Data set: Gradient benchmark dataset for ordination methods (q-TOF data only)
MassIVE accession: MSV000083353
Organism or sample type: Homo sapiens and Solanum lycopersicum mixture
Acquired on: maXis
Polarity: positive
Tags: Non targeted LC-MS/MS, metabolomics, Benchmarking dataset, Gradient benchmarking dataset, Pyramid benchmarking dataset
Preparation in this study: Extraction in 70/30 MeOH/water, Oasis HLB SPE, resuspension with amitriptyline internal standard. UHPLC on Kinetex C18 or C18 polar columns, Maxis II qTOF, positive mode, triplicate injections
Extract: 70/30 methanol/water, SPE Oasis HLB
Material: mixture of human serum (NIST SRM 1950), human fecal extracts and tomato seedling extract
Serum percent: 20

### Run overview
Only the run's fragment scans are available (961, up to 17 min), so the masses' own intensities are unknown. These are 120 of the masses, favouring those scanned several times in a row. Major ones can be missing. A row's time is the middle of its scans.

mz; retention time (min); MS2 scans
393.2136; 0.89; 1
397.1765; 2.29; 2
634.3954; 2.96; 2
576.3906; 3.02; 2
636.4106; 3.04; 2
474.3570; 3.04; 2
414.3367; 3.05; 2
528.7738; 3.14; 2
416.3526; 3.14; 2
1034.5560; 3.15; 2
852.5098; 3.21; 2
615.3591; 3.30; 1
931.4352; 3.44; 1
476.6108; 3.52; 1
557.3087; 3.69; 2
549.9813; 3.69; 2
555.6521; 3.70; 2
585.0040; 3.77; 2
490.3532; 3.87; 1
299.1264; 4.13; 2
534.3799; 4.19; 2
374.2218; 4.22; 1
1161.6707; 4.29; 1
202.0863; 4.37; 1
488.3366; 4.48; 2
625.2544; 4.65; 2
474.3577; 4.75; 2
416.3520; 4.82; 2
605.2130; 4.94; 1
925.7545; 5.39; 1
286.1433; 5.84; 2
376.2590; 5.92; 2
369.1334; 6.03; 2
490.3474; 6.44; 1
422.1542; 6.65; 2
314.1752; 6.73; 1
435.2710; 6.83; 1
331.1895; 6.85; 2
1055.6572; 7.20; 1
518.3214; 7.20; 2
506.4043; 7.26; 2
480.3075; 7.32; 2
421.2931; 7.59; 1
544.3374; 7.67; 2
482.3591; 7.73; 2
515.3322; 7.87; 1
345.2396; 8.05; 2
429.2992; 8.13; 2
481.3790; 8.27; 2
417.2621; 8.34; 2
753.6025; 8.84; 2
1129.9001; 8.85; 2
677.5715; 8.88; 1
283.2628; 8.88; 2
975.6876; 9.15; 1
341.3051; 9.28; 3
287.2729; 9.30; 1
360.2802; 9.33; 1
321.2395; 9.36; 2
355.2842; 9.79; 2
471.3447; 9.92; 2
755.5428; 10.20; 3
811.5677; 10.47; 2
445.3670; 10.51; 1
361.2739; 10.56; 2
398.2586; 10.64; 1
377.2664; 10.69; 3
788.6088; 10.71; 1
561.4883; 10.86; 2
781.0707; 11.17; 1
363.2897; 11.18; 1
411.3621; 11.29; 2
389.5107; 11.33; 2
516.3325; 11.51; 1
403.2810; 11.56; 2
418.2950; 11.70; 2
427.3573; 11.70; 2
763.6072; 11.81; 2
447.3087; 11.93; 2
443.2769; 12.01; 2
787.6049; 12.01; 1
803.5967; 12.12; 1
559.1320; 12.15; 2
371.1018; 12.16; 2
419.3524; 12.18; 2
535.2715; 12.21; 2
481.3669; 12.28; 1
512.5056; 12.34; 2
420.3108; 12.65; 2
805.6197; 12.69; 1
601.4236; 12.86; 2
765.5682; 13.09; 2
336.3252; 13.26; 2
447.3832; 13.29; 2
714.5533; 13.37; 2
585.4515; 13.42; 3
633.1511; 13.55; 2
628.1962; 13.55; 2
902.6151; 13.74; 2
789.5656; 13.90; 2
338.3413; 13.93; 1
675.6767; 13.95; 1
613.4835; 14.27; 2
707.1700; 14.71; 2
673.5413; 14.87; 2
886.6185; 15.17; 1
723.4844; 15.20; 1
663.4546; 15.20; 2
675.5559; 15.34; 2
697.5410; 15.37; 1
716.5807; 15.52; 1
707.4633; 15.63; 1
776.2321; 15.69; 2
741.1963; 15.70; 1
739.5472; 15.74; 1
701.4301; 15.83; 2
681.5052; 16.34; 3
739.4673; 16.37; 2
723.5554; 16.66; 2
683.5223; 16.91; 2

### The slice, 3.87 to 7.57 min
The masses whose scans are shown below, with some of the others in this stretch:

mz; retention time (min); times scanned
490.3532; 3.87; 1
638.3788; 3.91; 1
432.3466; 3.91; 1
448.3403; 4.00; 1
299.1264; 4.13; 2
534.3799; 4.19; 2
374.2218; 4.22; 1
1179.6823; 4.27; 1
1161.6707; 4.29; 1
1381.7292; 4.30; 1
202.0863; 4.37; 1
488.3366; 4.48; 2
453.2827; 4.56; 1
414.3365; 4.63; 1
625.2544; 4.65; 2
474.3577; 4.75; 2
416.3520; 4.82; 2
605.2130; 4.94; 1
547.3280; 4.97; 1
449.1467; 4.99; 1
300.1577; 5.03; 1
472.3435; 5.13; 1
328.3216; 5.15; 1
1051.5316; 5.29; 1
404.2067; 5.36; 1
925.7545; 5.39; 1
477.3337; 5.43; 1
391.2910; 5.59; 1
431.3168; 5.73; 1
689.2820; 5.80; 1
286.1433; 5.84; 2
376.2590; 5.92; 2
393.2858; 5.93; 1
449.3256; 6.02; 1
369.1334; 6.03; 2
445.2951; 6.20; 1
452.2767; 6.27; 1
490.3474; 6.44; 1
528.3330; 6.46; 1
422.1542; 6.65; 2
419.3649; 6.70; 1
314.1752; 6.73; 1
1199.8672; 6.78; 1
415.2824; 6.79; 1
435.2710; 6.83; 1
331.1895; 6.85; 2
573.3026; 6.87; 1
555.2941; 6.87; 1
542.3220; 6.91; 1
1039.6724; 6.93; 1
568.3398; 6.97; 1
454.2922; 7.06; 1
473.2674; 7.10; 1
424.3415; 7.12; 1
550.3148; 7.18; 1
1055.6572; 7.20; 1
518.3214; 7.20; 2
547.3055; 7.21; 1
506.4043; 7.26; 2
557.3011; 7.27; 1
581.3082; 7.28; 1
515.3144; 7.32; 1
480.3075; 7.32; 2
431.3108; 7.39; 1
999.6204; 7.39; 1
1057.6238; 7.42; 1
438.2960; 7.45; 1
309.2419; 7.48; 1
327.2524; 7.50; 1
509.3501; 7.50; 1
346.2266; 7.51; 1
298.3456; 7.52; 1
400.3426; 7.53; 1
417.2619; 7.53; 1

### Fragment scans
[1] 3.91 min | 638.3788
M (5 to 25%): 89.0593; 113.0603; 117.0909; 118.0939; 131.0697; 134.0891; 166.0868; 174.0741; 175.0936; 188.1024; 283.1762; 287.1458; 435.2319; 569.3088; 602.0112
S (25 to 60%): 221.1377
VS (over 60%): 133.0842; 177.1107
Ion formula probably C30H56NO13+. A better scan would help confirm this. Estimated probability 0.75.
Peak formulas, by exact mass:
m/z 89.0593 C4H9O2+
m/z 113.0603 C6H9O2+
m/z 117.0909 C6H13O2+
m/z 131.0697 C6H11O3+
m/z 166.0868 C9H12NO2+
m/z 177.1107 C8H17O4+
m/z 221.1377 C10H21O5+
m/z 283.1762 C12H27O7+

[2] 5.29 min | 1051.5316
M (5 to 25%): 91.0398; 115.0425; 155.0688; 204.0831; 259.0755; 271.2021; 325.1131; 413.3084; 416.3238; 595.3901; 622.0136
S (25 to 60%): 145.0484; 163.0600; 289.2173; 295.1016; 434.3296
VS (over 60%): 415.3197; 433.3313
[M+H]+ of C50H82O23; a weak lead is Gitonin, CC1CCC2(OC1)OC1CC3C4CCC5CC(OC6OC(CO)C(OC7OC(CO)C(O)C(OC8OCC(O)C(O)C8O)C7OC7OC(CO)C(O)C(O)C7O)C(O)C6O)C(O)CC5(C)C4CCC3(C)C1C2C or something close to it. Estimated probability 0.52.
Peak formulas, by exact mass:
m/z 91.0398 C3H7O3+
m/z 145.0484 C6H9O4+
m/z 155.0688 C8H11O3+
m/z 163.0600 C6H11O5+
m/z 259.0755 C18H11O2+
m/z 289.2173 C19H29O2+
m/z 295.1016 C11H19O9+
m/z 325.1131 C12H21O10+
m/z 415.3197 C27H43O3+
m/z 433.3313 C27H45O4+
Structure candidates for C50H82O23 [M+H]+, most likely first:
Gitonin, CC1CCC2(OC1)OC1CC3C4CCC5CC(OC6OC(CO)C(OC7OC(CO)C(O)C(OC8OCC(O)C(O)C8O)C7OC7OC(CO)C(O)C(O)C7O)C(O)C6O)C(O)CC5(C)C4CCC3(C)C1C2C (12%)
none of these (88%)

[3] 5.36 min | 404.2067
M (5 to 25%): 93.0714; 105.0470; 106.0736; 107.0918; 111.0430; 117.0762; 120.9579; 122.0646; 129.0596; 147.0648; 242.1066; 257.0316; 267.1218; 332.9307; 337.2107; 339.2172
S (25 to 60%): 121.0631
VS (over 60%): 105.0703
Ion formula probably C23H26N5O2+. A better scan would help confirm this. Estimated probability 0.88.
Peak formulas, by exact mass:
m/z 105.0703 C8H9+
m/z 111.0430 C6H7O2+
m/z 121.0631 C6H7N3+•
m/z 267.1218 C15H15N4O+

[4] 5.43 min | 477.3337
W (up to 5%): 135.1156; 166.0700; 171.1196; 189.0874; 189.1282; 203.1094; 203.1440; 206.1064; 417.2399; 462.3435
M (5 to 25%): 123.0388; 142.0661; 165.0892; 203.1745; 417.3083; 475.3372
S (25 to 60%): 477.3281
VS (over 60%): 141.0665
Ion formula probably C27H45N2O5+. A better scan would help confirm this. Estimated probability 0.78.
Peak formulas, by exact mass:
m/z 123.0388 C2H7N2O4+
m/z 135.1156 C10H15+
m/z 141.0665 C6H9N2O2+
m/z 166.0700 C5H12NO5+
m/z 189.1282 C13H17O+
m/z 203.1745 C10H23N2O2+
m/z 417.3083 C25H41N2O3+
m/z 477.3281 C27H45N2O5+ precursor

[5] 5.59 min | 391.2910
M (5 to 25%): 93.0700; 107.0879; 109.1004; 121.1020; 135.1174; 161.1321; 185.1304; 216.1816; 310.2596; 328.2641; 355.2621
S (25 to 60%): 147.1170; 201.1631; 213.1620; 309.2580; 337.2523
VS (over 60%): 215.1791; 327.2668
Small ions: 161.1321 C12H17+, 147.1170 C11H15+, 135.1174 C10H15+, 121.1020 C9H13+, 109.1004 C8H13+, 93.0700 C7H9+.

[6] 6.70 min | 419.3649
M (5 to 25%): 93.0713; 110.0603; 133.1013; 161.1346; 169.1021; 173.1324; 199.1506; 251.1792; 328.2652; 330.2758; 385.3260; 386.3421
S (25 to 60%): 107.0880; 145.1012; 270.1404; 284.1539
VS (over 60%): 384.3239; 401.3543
Ion formula probably C26H47N2O2+. A better scan would help confirm this.

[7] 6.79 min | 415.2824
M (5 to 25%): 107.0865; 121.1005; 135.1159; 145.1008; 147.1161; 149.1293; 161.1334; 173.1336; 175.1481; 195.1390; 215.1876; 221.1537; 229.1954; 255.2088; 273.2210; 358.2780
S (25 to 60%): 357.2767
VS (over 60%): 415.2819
Likely formula C24H40O4 ([M+Na]+, ion C24H40NaO4+). Estimated probability 0.93. Likely class: Steroids and steroid derivatives.
Peak formulas, by exact mass:
m/z 107.0865 C8H11+
m/z 121.1005 C9H13+
m/z 135.1159 C10H15+
m/z 145.1008 C11H13+
m/z 147.1161 C11H15+
m/z 175.1481 C13H19+
m/z 195.1390 C12H19O2+
m/z 221.1537 C14H21O2+
m/z 229.1954 C17H25+
m/z 273.2210 C19H29O+
m/z 415.2819 C24H40NaO4+ precursor
Structure candidates for C24H40O4 [M+Na]+, most likely first:
CC(CCC(=O)O)C1CCC2C3CCC4CC(O)CCC4(C)C3C(O)CC12C (8%)
ChenoDeoxyCholic acid, CC(CCC(=O)O)C1CCC2C3C(O)CC4CC(O)CCC4(C)C3CCC12C (6%)
1beta,3alpha-Dihydroxy-5beta-cholan-24-oic Acid, CC(CCC(=O)O)C1CCC2C3CCC4CC(O)CC(O)C4(C)C3CCC12C (6%)
Avideoxycholic acid, CC(CCC(=O)O)C1C(O)CC2C3CCC4CC(O)CCC4(C)C3CCC21C (6%)
Deoxycholic acid, CC(CCC(=O)O)C1CCC2C3CCC4CC(O)CCC4(C)C3CC(O)C12C (5%)
none of these (69%)

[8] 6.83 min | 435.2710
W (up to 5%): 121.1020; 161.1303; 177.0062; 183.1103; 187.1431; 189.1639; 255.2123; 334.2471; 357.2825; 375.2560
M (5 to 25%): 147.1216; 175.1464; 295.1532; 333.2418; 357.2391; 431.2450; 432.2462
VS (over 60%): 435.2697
Small ions: 121.1020 C9H13+.

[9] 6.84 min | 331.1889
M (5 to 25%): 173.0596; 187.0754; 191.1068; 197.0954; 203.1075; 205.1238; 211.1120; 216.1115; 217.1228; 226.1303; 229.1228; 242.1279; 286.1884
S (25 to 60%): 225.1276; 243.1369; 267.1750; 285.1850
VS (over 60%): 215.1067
Neutral formula C20H26O4 ([M+H]+); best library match carnosol, SMILES CC(C)c1cc2c(c(O)c1O)C13CCCC(C)(C)C1CC2OC3=O.
Peak formulas, by exact mass:
m/z 173.0596 C11H9O2+
m/z 187.0754 C12H11O2+
m/z 191.1068 C12H15O2+
m/z 197.0954 C14H13O+
m/z 203.1075 C13H15O2+
m/z 211.1120 C15H15O+
m/z 215.1067 C14H15O2+
m/z 217.1228 C14H17O2+
m/z 225.1276 C16H17O+
m/z 229.1228 C15H17O2+
m/z 243.1369 C16H19O2+
m/z 267.1750 C19H23O+
m/z 285.1850 C19H25O2+

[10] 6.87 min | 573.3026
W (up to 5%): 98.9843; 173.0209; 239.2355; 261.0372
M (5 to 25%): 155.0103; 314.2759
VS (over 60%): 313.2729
Likely the lipid LPI 16:0 (C25H49O12P, [M+H]+). Estimated probability 0.90.
Peak formulas, by exact mass:
m/z 98.9843 H4O4P+
m/z 155.0103 C3H8O5P+
m/z 313.2729 C19H37O3+

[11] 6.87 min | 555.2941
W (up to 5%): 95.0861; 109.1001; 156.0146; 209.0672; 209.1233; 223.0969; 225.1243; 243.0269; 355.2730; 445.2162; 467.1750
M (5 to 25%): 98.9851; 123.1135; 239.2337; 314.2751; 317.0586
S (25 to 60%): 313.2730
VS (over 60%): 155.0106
Elutes with scan 10, and the two masses fit one molecule, C25H49O12P, as [M+H]+ there and [M+H-H2O]+ here. Likely the lipid LPI 16:0 (C25H49O12P, [M+H-H2O]+). Estimated probability 0.72.
Peak formulas, by exact mass:
m/z 95.0861 C7H11+
m/z 98.9851 H4O4P+
m/z 109.1001 C8H13+
m/z 155.0106 C3H8O5P+
m/z 313.2730 C19H37O3+

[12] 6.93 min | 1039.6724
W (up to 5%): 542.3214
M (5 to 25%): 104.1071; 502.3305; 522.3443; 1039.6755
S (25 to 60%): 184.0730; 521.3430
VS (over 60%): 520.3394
Ion formula probably C52H101N2O14P2+. Some main peaks are unassigned, so the spectrum may be mixed.

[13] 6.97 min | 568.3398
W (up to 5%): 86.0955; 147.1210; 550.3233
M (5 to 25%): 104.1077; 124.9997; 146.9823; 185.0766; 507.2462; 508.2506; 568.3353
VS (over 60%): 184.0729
Likely the lipid LPC 22:6 (C30H50NO7P, [M+H]+). Estimated probability 0.85.
Peak formulas, by exact mass:
m/z 104.1077 C5H14NO+
m/z 124.9997 C2H6O4P+
m/z 184.0729 C5H15NO4P+
m/z 568.3353 C30H51NO7P+ precursor

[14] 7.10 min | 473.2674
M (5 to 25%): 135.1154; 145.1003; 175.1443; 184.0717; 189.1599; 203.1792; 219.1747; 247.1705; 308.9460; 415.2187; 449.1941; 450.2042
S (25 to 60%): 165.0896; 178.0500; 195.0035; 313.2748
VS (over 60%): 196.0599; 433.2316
Small ions: 145.1003 C11H13+.

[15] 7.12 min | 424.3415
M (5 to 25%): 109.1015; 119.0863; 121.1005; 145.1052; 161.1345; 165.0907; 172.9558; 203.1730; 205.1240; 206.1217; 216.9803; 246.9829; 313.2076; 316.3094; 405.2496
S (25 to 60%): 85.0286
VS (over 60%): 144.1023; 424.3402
Ion formula probably C25H46NO4+. Estimated probability 0.82.
Peak formulas, by exact mass:
m/z 85.0286 C4H5O2+
m/z 109.1015 C8H13+
m/z 119.0863 C9H11+
m/z 121.1005 C9H13+
m/z 144.1023 C7H14NO2+
m/z 165.0907 C10H13O2+
m/z 316.3094 C23H40+•
m/z 424.3402 C25H46NO4+ precursor

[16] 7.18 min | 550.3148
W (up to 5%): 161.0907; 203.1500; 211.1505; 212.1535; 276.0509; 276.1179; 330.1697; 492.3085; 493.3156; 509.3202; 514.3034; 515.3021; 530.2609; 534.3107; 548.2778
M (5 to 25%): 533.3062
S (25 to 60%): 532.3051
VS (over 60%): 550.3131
Likely formula C31H45NO6 ([M+Na]+, ion C31H45NNaO6+). Estimated probability 0.91. Likely class: Steroids and steroid derivatives. A better scan would help confirm this.
Peak formulas, by exact mass:
m/z 532.3051 C31H43NNaO5+
m/z 550.3131 C31H45NNaO6+ precursor
Structure candidates for C31H45NO6 [M+Na]+, most likely first:
CC(CCC(=O)Nc1ccc(O)c(C(=O)O)c1)C1CCC2C3CCC4CC(O)CCC4(C)C3CC(O)C12C (in silico) (13%)
CC(CCC(=O)Nc1ccc(O)c(C(=O)O)c1)C1CCC2C3C(O)CC4CC(O)CCC4(C)C3CCC12C (4%)
none of these (83%)

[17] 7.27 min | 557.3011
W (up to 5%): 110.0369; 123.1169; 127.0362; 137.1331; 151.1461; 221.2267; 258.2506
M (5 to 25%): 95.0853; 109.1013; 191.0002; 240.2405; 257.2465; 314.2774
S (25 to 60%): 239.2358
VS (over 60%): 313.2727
A weak lead: SQMG 16:0, C25H48O11S, [M+H]+. Estimated probability 0.65.
Peak formulas, by exact mass:
m/z 95.0853 C7H11+
m/z 109.1013 C8H13+
m/z 191.0002 C6H7O5S+
m/z 221.2267 C16H29+
m/z 239.2358 C16H31O+
m/z 257.2465 C16H33O2+
m/z 313.2727 C19H37O3+

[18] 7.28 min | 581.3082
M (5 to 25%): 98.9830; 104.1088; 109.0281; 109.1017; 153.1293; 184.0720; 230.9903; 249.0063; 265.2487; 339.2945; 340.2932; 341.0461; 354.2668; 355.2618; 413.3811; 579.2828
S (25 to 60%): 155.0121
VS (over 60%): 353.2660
Ion formula probably C27H50O11P+. Estimated probability 0.77. Likely class: Glycerophospholipids.
Peak formulas, by exact mass:
m/z 98.9830 H4O4P+
m/z 109.0281 C6H5O2+
m/z 109.1017 C8H13+
m/z 353.2660 C21H37O4+

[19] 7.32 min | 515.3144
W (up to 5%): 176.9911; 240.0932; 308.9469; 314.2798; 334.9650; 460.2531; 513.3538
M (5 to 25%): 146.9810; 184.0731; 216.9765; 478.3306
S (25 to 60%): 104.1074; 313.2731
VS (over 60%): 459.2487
Mass differences fit C4H8 to 459.2487. Small ions: 104.1074 C5H14NO+. Commonly read as 104.1074 (choline), though other structures fit.

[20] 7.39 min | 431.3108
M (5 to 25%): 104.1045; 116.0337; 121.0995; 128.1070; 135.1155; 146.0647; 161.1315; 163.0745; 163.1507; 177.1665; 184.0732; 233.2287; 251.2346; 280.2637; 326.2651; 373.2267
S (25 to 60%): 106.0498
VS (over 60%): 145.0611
[M+H]+ of C22H42N2O6; a weak lead is N-3-hydroxy-13-methyl-hexadecanoyl glycyl-serine, CC(C)CCCCCCCCCCCC(O)CC(=O)NCC(=O)NC(CO)C(=O)O or something close to it. Estimated probability 0.59. Likely class: Carboxylic acids and derivatives.
Peak formulas, by exact mass:
m/z 106.0498 C3H8NO3+
m/z 116.0337 C4H6NO3+
m/z 128.1070 C7H14NO+
m/z 135.1155 C10H15+
m/z 145.0611 C5H9N2O3+
m/z 161.1315 C12H17+
m/z 163.0745 C10H11O2+
m/z 251.2346 C17H31O+
m/z 280.2637 C18H34NO+

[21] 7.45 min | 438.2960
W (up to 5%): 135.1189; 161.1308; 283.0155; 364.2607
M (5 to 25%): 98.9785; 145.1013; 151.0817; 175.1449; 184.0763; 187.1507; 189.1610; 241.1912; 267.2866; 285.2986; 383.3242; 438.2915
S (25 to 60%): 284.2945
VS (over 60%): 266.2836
A weak lead: LPE O-16:1, C21H44NO6P, [M+H]+. Estimated probability 0.61.
Peak formulas, by exact mass:
m/z 145.1013 C11H13+
m/z 266.2836 C18H36N+
m/z 284.2945 C18H38NO+
m/z 364.2607 C18H39NO4P+

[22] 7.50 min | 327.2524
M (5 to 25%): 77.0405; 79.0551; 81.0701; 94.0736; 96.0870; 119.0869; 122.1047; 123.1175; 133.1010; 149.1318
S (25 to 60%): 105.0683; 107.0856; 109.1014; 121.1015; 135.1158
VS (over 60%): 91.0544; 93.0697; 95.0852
Likely formula C19H34O4 ([M+H]+, ion C19H35O4+). Estimated probability 0.80. Likely class: Fatty Acyls.
Peak formulas, by exact mass:
m/z 79.0551 C6H7+
m/z 81.0701 C6H9+
m/z 91.0544 C7H7+
m/z 93.0697 C7H9+
m/z 95.0852 C7H11+
m/z 107.0856 C8H11+
m/z 109.1014 C8H13+
m/z 121.1015 C9H13+
m/z 123.1175 C9H15+
m/z 133.1010 C10H13+
m/z 135.1158 C10H15+
m/z 149.1318 C11H17+

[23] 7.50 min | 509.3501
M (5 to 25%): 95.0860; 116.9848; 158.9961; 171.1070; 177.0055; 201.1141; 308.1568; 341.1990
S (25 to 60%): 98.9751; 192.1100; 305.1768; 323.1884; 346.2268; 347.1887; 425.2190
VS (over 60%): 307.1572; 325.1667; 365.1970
Small ions: 95.0860 C7H11+.

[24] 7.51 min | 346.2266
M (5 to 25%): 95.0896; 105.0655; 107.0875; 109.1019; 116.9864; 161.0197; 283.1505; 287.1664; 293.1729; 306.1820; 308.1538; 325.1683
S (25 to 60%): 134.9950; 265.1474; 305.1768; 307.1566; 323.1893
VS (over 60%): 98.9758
Small ions: 109.1019 C8H13+.

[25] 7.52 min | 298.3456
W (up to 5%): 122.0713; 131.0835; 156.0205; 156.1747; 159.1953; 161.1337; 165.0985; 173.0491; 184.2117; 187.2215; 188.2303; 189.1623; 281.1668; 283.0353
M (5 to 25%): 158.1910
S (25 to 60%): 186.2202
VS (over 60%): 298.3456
Tentative formulas, best first: C20H44N+, score 0.66. Under C20H44N+: fragment formulas: 186.2202 C12H28N+, 158.1910 C10H24N+, 156.1747 C10H22N+.

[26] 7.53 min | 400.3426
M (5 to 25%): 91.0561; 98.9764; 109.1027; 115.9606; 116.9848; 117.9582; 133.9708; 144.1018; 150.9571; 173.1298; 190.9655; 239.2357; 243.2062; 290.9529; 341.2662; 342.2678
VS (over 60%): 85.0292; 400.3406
Fragments are those of a acylcarnitine. Mass fits CAR 16:0, C23H45NO4, as [M+H]+.
Peak formulas, by exact mass:
m/z 85.0292 C4H5O2+
m/z 144.1018 C7H14NO2+
m/z 239.2357 C16H31O+
m/z 341.2662 C20H37O4+
m/z 400.3406 C23H46NO4+ precursor

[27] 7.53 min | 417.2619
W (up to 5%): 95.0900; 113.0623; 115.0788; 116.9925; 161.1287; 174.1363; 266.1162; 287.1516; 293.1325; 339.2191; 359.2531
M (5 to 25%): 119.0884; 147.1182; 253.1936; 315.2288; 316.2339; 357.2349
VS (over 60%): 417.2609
Ion formula probably C23H38NaO5+. A better scan would help confirm this.

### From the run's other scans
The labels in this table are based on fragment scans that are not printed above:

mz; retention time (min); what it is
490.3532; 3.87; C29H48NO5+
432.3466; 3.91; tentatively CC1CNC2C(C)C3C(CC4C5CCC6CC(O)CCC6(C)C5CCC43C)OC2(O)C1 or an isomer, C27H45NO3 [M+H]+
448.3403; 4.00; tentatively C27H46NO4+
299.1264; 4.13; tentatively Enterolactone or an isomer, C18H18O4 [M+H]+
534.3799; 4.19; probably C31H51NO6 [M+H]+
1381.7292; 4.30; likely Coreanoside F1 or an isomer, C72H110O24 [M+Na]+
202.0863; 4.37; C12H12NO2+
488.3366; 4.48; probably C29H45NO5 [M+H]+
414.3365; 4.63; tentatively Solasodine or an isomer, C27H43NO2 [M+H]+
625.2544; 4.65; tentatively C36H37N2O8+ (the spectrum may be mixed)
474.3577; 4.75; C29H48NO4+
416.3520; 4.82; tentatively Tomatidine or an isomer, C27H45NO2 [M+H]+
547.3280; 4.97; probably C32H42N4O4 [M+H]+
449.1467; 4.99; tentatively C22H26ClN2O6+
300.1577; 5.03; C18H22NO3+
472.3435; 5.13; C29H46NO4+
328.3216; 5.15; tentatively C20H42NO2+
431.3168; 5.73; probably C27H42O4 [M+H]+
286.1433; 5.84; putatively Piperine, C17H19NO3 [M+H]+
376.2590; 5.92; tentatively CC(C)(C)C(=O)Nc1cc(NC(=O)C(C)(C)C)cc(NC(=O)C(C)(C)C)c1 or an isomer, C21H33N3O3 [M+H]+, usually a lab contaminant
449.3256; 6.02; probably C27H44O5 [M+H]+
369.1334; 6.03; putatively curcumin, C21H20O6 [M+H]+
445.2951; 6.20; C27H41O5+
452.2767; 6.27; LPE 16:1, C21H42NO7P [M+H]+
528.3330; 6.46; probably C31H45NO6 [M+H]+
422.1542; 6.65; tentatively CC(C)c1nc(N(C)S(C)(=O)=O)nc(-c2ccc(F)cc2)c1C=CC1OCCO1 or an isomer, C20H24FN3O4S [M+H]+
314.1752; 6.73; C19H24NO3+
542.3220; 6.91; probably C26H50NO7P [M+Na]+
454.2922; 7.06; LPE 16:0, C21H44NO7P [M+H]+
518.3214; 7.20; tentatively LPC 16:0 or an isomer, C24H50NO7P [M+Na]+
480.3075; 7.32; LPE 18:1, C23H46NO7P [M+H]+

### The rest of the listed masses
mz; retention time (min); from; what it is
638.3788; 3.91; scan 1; tentatively C30H56NO13+
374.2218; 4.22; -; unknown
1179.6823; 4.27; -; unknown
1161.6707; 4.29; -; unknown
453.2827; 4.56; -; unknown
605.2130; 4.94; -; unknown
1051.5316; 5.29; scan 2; tentatively Gitonin or an isomer, C50H82O23 [M+H]+
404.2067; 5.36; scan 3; tentatively C23H26N5O2+
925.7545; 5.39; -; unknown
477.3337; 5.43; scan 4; tentatively C27H45N2O5+
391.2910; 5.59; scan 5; unknown
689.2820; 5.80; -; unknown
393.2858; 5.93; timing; probably [M+NH4]+ of the molecule that gives 376.2590 (C21H33N3O3), usually a lab contaminant
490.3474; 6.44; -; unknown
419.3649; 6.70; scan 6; tentatively C26H47N2O2+
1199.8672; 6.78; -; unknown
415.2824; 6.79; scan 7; probably C24H40O4 [M+Na]+
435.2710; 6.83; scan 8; unknown
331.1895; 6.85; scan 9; putatively carnosol, C20H26O4 [M+H]+
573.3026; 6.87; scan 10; likely LPI 16:0, C25H49O12P [M+H]+
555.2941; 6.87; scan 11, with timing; probably [M+H-H2O]+ of the molecule that gives 573.3026 (likely LPI 16:0)
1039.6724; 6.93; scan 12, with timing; probably [2M+H]+ of the molecule that gives 542.3220 (C26H50NO7P)
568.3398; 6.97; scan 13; likely LPC 22:6, C30H50NO7P [M+H]+
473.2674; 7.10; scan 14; unknown
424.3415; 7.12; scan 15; tentatively C25H46NO4+
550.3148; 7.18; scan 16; probably C31H45NO6 [M+Na]+
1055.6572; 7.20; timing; probably [2M+H]+ of the molecule that gives 550.3148 (C31H45NO6)
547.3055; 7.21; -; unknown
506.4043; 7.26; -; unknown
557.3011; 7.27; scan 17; tentatively SQMG 16:0, C25H48O11S [M+H]+
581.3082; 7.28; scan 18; tentatively C27H50O11P+
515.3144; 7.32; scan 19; unknown
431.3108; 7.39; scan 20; tentatively N-3-hydroxy-13-methyl-hexadecanoyl glycyl-serine or an isomer, C22H42N2O6 [M+H]+
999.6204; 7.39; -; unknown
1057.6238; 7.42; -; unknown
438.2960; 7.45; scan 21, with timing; tentatively LPE O-16:1, C21H44NO6P [M+H]+, though it may just be [M+K]+ of the molecule that gives 400.3426 (CAR 16:0)
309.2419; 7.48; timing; probably [M+H-H2O]+ of the molecule that gives 327.2524 (C19H34O4)
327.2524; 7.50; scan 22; probably C19H34O4 [M+H]+
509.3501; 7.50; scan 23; unknown
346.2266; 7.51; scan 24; unknown
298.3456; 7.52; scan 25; unknown
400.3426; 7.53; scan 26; CAR 16:0, C23H45NO4 [M+H]+
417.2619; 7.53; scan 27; tentatively C23H38NaO5+

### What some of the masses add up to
- At 5.92 min, 2 masses probably come from one molecule, tentatively CC(C)(C)C(=O)Nc1cc(NC(=O)C(C)(C)C)cc(NC(=O)C(C)(C)C)c1 or an isomer (C21H33N3O3), usually a lab contaminant: 376.2590 [M+H]+ and 393.2858 [M+NH4]+.
- At 6.87 min, 2 masses probably come from one molecule, likely LPI 16:0 (C25H49O12P): 573.3026 [M+H]+ and 555.2941 [M+H-H2O]+.
- At 6.91 min, 2 masses probably come from one molecule, C26H50NO7P: 542.3220 [M+Na]+ and 1039.6724 [2M+H]+.
- At 7.18 min, 2 masses probably come from one molecule, C31H45NO6: 550.3148 [M+Na]+ and 1055.6572 [2M+H]+.
- At 7.50 min, 2 masses probably come from one molecule, C19H34O4: 327.2524 [M+H]+ and 309.2419 [M+H-H2O]+.